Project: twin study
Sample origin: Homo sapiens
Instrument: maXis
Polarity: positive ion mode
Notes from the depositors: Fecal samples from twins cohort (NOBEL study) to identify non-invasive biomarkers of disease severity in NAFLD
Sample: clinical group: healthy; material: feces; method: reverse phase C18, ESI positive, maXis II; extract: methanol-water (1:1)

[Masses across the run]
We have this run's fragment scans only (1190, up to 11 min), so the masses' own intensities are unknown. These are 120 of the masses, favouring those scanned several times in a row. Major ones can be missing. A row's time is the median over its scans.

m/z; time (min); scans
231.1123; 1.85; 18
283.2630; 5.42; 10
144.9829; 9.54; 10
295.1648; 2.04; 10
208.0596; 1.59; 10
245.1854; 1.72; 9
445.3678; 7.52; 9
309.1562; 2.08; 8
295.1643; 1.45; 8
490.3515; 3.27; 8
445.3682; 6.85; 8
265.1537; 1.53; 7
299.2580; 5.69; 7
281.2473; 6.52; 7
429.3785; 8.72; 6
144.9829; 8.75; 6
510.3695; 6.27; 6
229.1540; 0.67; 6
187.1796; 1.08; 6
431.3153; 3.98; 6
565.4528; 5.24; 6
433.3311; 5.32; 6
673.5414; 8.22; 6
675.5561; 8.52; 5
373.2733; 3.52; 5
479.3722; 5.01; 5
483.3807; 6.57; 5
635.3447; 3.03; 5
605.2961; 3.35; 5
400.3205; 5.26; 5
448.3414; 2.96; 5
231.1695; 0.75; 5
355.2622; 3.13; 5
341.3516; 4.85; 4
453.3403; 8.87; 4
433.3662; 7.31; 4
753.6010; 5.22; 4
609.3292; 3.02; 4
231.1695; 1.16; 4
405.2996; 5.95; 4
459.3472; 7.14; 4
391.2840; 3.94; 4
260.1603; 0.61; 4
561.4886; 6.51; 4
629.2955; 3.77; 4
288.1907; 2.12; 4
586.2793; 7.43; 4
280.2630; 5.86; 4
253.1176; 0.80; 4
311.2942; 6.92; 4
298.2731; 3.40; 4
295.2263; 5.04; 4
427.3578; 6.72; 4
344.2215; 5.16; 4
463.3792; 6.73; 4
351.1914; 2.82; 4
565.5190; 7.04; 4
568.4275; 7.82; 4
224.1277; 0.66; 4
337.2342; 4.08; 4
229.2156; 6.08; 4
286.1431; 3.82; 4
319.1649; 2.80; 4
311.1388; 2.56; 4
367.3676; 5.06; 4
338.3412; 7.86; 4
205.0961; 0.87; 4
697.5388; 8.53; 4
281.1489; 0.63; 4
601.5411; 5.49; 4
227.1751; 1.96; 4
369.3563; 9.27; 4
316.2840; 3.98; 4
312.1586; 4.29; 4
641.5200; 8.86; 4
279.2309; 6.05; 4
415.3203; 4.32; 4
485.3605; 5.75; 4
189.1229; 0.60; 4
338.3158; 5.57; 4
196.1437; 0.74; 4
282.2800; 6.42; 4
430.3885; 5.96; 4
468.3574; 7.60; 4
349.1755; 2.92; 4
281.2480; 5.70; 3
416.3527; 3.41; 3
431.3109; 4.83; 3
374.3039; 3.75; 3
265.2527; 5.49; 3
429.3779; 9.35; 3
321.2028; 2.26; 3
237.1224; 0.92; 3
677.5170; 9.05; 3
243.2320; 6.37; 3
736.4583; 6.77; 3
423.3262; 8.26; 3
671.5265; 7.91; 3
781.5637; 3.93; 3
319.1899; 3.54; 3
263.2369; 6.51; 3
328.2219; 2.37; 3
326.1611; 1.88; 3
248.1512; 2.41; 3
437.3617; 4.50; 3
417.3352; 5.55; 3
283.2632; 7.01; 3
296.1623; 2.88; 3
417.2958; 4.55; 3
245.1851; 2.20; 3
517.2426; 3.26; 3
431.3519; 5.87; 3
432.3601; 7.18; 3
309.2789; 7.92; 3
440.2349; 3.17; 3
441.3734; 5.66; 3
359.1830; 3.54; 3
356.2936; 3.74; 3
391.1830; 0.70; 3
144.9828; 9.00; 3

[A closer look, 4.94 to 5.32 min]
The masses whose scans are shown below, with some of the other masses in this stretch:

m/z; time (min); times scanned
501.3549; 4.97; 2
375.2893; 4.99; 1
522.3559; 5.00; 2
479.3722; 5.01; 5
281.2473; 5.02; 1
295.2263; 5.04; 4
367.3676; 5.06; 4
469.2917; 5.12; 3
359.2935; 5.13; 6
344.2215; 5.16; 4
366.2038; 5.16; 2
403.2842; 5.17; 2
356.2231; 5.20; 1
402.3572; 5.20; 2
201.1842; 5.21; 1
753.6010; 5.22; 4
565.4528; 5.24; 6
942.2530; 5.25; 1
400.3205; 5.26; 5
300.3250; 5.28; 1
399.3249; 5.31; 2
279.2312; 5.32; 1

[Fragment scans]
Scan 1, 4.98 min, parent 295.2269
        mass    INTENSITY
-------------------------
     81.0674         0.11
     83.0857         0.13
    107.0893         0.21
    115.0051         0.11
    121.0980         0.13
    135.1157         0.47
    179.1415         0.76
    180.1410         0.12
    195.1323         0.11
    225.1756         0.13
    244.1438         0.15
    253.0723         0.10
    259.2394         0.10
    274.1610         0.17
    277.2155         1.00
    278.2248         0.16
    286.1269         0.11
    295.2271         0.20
The ion is C18H31O3+.

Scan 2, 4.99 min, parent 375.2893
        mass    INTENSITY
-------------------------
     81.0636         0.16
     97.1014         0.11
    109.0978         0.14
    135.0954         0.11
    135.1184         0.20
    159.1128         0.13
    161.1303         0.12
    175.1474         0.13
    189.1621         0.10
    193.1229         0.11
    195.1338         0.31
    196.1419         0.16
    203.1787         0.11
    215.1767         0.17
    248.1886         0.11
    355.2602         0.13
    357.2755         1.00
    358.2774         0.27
The ion is C24H39O3+.

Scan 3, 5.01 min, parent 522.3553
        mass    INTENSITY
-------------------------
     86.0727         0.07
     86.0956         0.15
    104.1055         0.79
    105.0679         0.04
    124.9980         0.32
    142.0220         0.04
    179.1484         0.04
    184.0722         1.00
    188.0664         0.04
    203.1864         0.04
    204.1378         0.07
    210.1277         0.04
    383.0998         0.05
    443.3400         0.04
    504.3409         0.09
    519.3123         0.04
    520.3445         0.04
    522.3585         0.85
[M+H]+ of LPC 18:1, C26H52NO7P (rule-based lipid annotation).

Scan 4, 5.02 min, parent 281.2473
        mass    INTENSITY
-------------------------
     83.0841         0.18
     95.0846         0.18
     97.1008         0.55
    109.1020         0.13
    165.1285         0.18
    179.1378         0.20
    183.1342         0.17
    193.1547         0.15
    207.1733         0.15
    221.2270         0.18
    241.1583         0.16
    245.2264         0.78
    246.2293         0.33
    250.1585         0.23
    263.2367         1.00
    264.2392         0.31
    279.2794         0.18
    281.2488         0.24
The ion is C18H33O2+.

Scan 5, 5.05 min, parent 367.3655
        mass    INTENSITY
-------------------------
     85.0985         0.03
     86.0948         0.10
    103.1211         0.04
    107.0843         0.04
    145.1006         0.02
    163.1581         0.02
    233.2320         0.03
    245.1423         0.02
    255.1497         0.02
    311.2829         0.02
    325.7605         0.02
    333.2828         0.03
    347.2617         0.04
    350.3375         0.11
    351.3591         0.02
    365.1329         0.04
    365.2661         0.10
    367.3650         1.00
Assigned ions: 350.3375 C23H44NO+, 107.0843 C8H11+, 86.0948 C5H12N+. Tentative composition C23H47N2O+.

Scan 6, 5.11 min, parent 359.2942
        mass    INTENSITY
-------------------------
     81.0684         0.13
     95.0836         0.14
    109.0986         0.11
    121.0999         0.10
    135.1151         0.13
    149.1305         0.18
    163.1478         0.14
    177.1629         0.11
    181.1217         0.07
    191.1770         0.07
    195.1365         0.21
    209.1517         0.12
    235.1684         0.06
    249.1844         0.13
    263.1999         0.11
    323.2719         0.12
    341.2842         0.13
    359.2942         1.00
The ion is C24H39O2+.

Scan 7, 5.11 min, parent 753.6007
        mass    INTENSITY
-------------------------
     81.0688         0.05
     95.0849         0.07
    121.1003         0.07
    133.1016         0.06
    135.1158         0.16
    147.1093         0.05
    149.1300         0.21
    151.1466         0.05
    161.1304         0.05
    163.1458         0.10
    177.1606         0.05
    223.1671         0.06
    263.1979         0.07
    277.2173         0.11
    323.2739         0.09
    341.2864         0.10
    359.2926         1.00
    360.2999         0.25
Fragments: 359.2926 C24H39O2+, 163.1458 C12H19+, 149.1300 C11H17+, 135.1158 C10H15+. The ion is C48H81O6+. Likely class: Steroids and steroid derivatives.

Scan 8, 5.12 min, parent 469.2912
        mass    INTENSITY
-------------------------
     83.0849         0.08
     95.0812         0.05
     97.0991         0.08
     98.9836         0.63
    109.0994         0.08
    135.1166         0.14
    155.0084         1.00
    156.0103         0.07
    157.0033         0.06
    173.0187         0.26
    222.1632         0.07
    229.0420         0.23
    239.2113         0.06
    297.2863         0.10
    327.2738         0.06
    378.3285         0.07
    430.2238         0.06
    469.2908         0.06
A weak lead: LPG O-16:1, C22H45O8P, [M+H]+.

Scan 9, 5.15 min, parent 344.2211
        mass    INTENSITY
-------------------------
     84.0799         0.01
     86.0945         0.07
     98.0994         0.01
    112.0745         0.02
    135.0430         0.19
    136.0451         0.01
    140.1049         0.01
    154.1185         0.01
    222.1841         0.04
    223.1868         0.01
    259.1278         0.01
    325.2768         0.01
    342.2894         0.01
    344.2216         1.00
Level 2: Piperolein B | C21H29NO3 | [M+H]+ | O=C(CCCCCCC=Cc1ccc2c(c1)OCO2)N1CCCCC1

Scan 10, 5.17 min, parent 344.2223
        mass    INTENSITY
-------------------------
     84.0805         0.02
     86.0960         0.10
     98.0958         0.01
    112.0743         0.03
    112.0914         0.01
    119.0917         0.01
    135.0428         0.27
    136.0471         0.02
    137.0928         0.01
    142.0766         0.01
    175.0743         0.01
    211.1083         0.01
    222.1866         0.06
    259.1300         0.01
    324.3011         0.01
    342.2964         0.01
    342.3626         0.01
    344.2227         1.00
Fragment formulas: 211.1083 C15H15O+, 135.0428 C8H7O2+, 112.0743 C6H10NO+, 98.0958 C6H12N+, 86.0960 C5H12N+, 84.0805 C5H10N+. C21H29NO3, [M+H]+: Piperolein B or an isomer (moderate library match). O=C(CCCCCCC=Cc1ccc2c(c1)OCO2)N1CCCCC1

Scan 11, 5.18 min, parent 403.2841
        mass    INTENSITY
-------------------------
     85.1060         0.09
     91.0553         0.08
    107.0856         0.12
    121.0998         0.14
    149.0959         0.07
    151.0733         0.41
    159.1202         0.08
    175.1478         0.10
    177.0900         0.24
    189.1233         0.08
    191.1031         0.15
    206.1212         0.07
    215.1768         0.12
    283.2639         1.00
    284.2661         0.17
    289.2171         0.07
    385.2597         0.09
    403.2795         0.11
Tentative composition C25H39O4+. This scan alone may not settle the call.

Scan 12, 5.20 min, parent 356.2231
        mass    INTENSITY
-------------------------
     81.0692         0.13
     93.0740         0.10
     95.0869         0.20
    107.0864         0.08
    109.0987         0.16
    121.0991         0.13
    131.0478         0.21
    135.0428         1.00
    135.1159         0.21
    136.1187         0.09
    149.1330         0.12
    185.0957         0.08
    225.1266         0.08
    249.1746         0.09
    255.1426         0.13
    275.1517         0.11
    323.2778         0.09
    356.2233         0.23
Tentative composition C22H30NO3+. This scan alone may not settle the call.

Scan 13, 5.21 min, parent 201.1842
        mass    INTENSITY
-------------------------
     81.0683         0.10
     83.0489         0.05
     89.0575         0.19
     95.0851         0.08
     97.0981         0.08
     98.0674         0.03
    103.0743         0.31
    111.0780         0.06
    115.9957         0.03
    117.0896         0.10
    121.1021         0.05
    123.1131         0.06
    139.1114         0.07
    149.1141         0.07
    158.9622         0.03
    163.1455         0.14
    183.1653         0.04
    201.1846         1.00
Fragment formulas: 103.0743 C5H11O2+, 81.0683 C6H9+. C12H25O2+; most likely C12H24O2 as [M+H]+. No structure assigned.

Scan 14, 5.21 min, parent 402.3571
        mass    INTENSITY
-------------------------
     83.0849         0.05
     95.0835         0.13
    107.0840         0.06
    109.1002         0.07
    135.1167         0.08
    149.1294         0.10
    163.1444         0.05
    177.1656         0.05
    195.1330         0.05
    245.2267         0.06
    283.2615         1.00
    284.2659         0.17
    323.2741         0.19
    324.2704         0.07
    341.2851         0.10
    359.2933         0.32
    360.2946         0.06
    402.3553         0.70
Fragments: 283.2615 C18H35O2+, 135.1167 C10H15+, 109.1002 C8H13+, 95.0835 C7H11+. Tentative composition C23H48NO4+.
Structure candidates for C23H44O4 [M+NH4]+, most likely first: 8-octanoyloxypentadecanoic acid, CCCCCCCC(=O)OC(CCCCCCC)CCCCCCC(=O)O, p=0.10; 12-(oxan-2-yloxy)octadecanoic acid, CCCCCCC(CCCCCCCCCCC(=O)O)OC1CCCCO1, p=0.06; 8-nonanoyloxytetradecanoic acid, CCCCCCCCC(=O)OC(CCCCCC)CCCCCCC(=O)O, p=0.06; 9-hexanoyloxyheptadecanoic acid, CCCCCCCCC(CCCCCCCC(=O)O)OC(=O)CCCCC, p=0.04; 9-butanoyloxynonadecanoic acid, CCCCCCCCCCC(CCCCCCCC(=O)O)OC(=O)CCC, p=0.04; not listed, p=0.70

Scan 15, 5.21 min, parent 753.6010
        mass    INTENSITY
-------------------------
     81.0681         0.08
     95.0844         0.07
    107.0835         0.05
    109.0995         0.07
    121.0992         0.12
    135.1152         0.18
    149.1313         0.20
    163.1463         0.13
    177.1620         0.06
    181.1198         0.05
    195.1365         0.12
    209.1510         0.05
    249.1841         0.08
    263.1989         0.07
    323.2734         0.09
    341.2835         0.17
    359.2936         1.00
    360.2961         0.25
The ion is C48H81O6+. Likely class: Steroids and steroid derivatives.

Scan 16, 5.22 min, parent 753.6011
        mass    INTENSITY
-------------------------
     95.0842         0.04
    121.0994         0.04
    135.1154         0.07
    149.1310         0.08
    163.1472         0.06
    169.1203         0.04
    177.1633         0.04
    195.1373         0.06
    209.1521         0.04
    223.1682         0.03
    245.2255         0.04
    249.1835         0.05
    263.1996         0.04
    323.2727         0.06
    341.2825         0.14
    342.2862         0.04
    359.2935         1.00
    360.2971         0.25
The ion is C48H81O6+.

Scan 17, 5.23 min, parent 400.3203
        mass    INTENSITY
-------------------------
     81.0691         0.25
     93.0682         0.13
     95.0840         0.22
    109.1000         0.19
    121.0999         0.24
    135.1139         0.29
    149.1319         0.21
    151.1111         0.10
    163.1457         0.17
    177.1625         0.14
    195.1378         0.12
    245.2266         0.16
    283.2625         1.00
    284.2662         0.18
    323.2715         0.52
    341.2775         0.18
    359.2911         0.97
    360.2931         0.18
Assigned ions: 359.2911 C24H39O2+, 323.2715 C24H35+, 283.2625 C18H35O2+. Tentative composition C26H42NO2+.

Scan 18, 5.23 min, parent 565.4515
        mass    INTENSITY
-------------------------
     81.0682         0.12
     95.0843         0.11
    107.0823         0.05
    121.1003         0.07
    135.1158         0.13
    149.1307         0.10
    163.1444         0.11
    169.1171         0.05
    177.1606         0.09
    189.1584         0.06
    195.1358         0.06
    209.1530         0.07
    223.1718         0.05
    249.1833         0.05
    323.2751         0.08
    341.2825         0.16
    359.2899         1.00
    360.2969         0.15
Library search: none. Formula: undetermined. Low-mass fragments fit 135.1158 C10H15+, 121.1003 C9H13+.

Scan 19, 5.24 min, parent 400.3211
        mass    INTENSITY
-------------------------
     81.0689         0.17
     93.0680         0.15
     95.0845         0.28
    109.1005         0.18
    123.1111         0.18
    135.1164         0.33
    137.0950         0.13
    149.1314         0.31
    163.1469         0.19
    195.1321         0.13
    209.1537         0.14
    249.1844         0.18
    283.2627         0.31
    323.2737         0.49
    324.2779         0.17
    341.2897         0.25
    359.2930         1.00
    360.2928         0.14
The ion is C26H42NO2+. This scan alone may not settle the call.

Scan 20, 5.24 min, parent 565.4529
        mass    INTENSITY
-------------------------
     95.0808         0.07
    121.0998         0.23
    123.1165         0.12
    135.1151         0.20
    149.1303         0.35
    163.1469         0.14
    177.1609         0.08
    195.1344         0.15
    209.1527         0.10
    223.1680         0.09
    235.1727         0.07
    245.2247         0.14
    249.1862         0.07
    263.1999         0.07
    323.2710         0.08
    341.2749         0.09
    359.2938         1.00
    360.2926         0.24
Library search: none. Formula: undetermined. Low-mass fragments fit 163.1469 C12H19+, 123.1165 C9H15+.

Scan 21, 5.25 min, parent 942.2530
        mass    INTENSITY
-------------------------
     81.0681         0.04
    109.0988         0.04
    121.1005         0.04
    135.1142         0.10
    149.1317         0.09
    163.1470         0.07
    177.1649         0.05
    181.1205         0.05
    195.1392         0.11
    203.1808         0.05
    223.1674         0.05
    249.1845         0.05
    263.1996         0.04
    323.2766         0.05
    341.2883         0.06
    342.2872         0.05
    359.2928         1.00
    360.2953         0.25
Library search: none. Formula: undetermined. Low-mass fragments fit 163.1470 C12H19+, 149.1317 C11H17+.

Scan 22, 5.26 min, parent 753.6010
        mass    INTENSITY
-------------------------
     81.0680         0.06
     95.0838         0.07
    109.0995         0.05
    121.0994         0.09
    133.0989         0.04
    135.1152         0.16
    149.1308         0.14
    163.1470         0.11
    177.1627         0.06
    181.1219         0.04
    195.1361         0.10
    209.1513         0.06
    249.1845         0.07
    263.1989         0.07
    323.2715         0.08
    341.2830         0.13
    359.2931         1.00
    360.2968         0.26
The ion is C48H81O6+.

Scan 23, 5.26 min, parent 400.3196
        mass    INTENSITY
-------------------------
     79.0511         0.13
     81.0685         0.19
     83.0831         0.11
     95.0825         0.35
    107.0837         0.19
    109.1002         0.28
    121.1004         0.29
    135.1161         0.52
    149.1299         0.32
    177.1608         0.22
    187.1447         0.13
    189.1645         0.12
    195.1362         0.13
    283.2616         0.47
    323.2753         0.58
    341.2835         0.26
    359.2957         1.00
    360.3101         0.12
The ion is C26H42NO2+. This scan alone may not settle the call.

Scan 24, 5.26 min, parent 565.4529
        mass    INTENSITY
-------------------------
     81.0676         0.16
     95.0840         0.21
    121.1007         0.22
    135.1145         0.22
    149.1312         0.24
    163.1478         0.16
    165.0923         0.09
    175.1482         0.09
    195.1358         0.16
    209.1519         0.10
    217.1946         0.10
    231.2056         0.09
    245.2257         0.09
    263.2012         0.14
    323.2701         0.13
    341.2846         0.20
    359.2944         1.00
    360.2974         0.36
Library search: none. Formula: undetermined. Low-mass fragments fit 163.1478 C12H19+, 149.1312 C11H17+, 121.1007 C9H13+.

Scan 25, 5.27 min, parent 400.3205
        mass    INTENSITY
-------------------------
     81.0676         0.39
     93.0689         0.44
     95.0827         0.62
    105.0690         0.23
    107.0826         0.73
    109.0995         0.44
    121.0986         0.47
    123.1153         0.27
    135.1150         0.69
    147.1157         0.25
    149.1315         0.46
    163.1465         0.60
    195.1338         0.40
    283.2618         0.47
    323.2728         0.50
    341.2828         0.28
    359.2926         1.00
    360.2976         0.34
The ion is C26H42NO2+. This scan alone may not settle the call.

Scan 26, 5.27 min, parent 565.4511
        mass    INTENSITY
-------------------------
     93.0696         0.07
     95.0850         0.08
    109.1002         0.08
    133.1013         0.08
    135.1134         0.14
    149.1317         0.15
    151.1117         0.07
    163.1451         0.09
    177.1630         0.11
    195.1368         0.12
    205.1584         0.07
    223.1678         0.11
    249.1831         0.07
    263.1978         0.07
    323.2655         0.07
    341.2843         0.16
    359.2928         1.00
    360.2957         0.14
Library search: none. Formula: undetermined. Low-mass fragments fit 149.1317 C11H17+, 133.1013 C10H13+, 109.1002 C8H13+, 95.0850 C7H11+, 93.0696 C7H9+.

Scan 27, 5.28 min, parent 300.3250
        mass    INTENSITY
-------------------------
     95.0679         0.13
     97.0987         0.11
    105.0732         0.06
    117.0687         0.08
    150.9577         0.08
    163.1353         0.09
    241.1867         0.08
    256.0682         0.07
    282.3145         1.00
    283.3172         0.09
C19H42NO+; most likely C19H41NO as [M+H]+. No structure assigned.
Structure candidates for C19H41NO [M+H]+, most likely first: 18-(methylamino)octadecan-7-ol, CCCCCCC(O)CCCCCCCCCCCNC, p=0.11; 2-(methylamino)octadecan-3-ol, CCCCCCCCCCCCCCCC(O)C(C)NC, p=0.04; not listed, p=0.85

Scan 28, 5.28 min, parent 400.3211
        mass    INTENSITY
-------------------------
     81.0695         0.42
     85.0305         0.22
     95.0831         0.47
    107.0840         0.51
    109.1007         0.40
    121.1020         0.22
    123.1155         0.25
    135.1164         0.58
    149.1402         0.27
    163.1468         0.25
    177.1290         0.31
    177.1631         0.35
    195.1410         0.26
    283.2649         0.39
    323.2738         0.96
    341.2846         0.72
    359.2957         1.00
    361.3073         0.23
Assigned ions: 323.2738 C24H35+, 177.1631 C13H21+, 135.1164 C10H15+, 109.1007 C8H13+, 107.0840 C8H11+, 81.0695 C6H9+. The ion is C26H42NO2+.

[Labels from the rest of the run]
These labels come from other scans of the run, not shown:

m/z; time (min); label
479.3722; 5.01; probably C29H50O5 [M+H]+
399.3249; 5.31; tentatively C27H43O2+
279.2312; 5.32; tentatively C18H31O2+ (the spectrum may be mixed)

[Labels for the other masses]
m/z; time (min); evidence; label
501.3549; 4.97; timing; probably [M+Na]+ of the molecule that gives 479.3722 (C29H50O5)
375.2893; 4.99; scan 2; C24H39O3+
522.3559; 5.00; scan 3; LPC 18:1, C26H52NO7P [M+H]+
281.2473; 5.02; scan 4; C18H33O2+
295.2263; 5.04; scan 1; C18H31O3+
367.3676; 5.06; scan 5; tentatively C23H47N2O+
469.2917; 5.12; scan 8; tentatively LPG O-16:1, C22H45O8P [M+H]+
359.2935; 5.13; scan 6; C24H39O2+
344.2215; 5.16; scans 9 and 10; putatively Piperolein B, C21H29NO3 [M+H]+
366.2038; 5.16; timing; probably [M+Na]+ of the molecule that gives 344.2215 (putatively Piperolein B)
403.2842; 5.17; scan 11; tentatively C25H39O4+
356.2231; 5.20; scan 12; tentatively C22H30NO3+
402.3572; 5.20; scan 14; tentatively C23H48NO4+
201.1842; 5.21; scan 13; probably C12H24O2 [M+H]+
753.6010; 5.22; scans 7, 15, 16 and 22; C48H81O6+
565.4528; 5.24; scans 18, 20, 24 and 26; unassigned
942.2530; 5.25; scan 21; unassigned
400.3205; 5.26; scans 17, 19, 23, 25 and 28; tentatively C26H42NO2+
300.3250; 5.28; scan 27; probably C19H41NO [M+H]+

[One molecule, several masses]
- At 5.01 min, 2 masses probably come from one molecule, C29H50O5: 479.3722 [M+H]+ and 501.3549 [M+Na]+.
- At 5.16 min, 2 masses probably come from one molecule, putatively Piperolein B (C21H29NO3): 344.2215 [M+H]+ and 366.2038 [M+Na]+.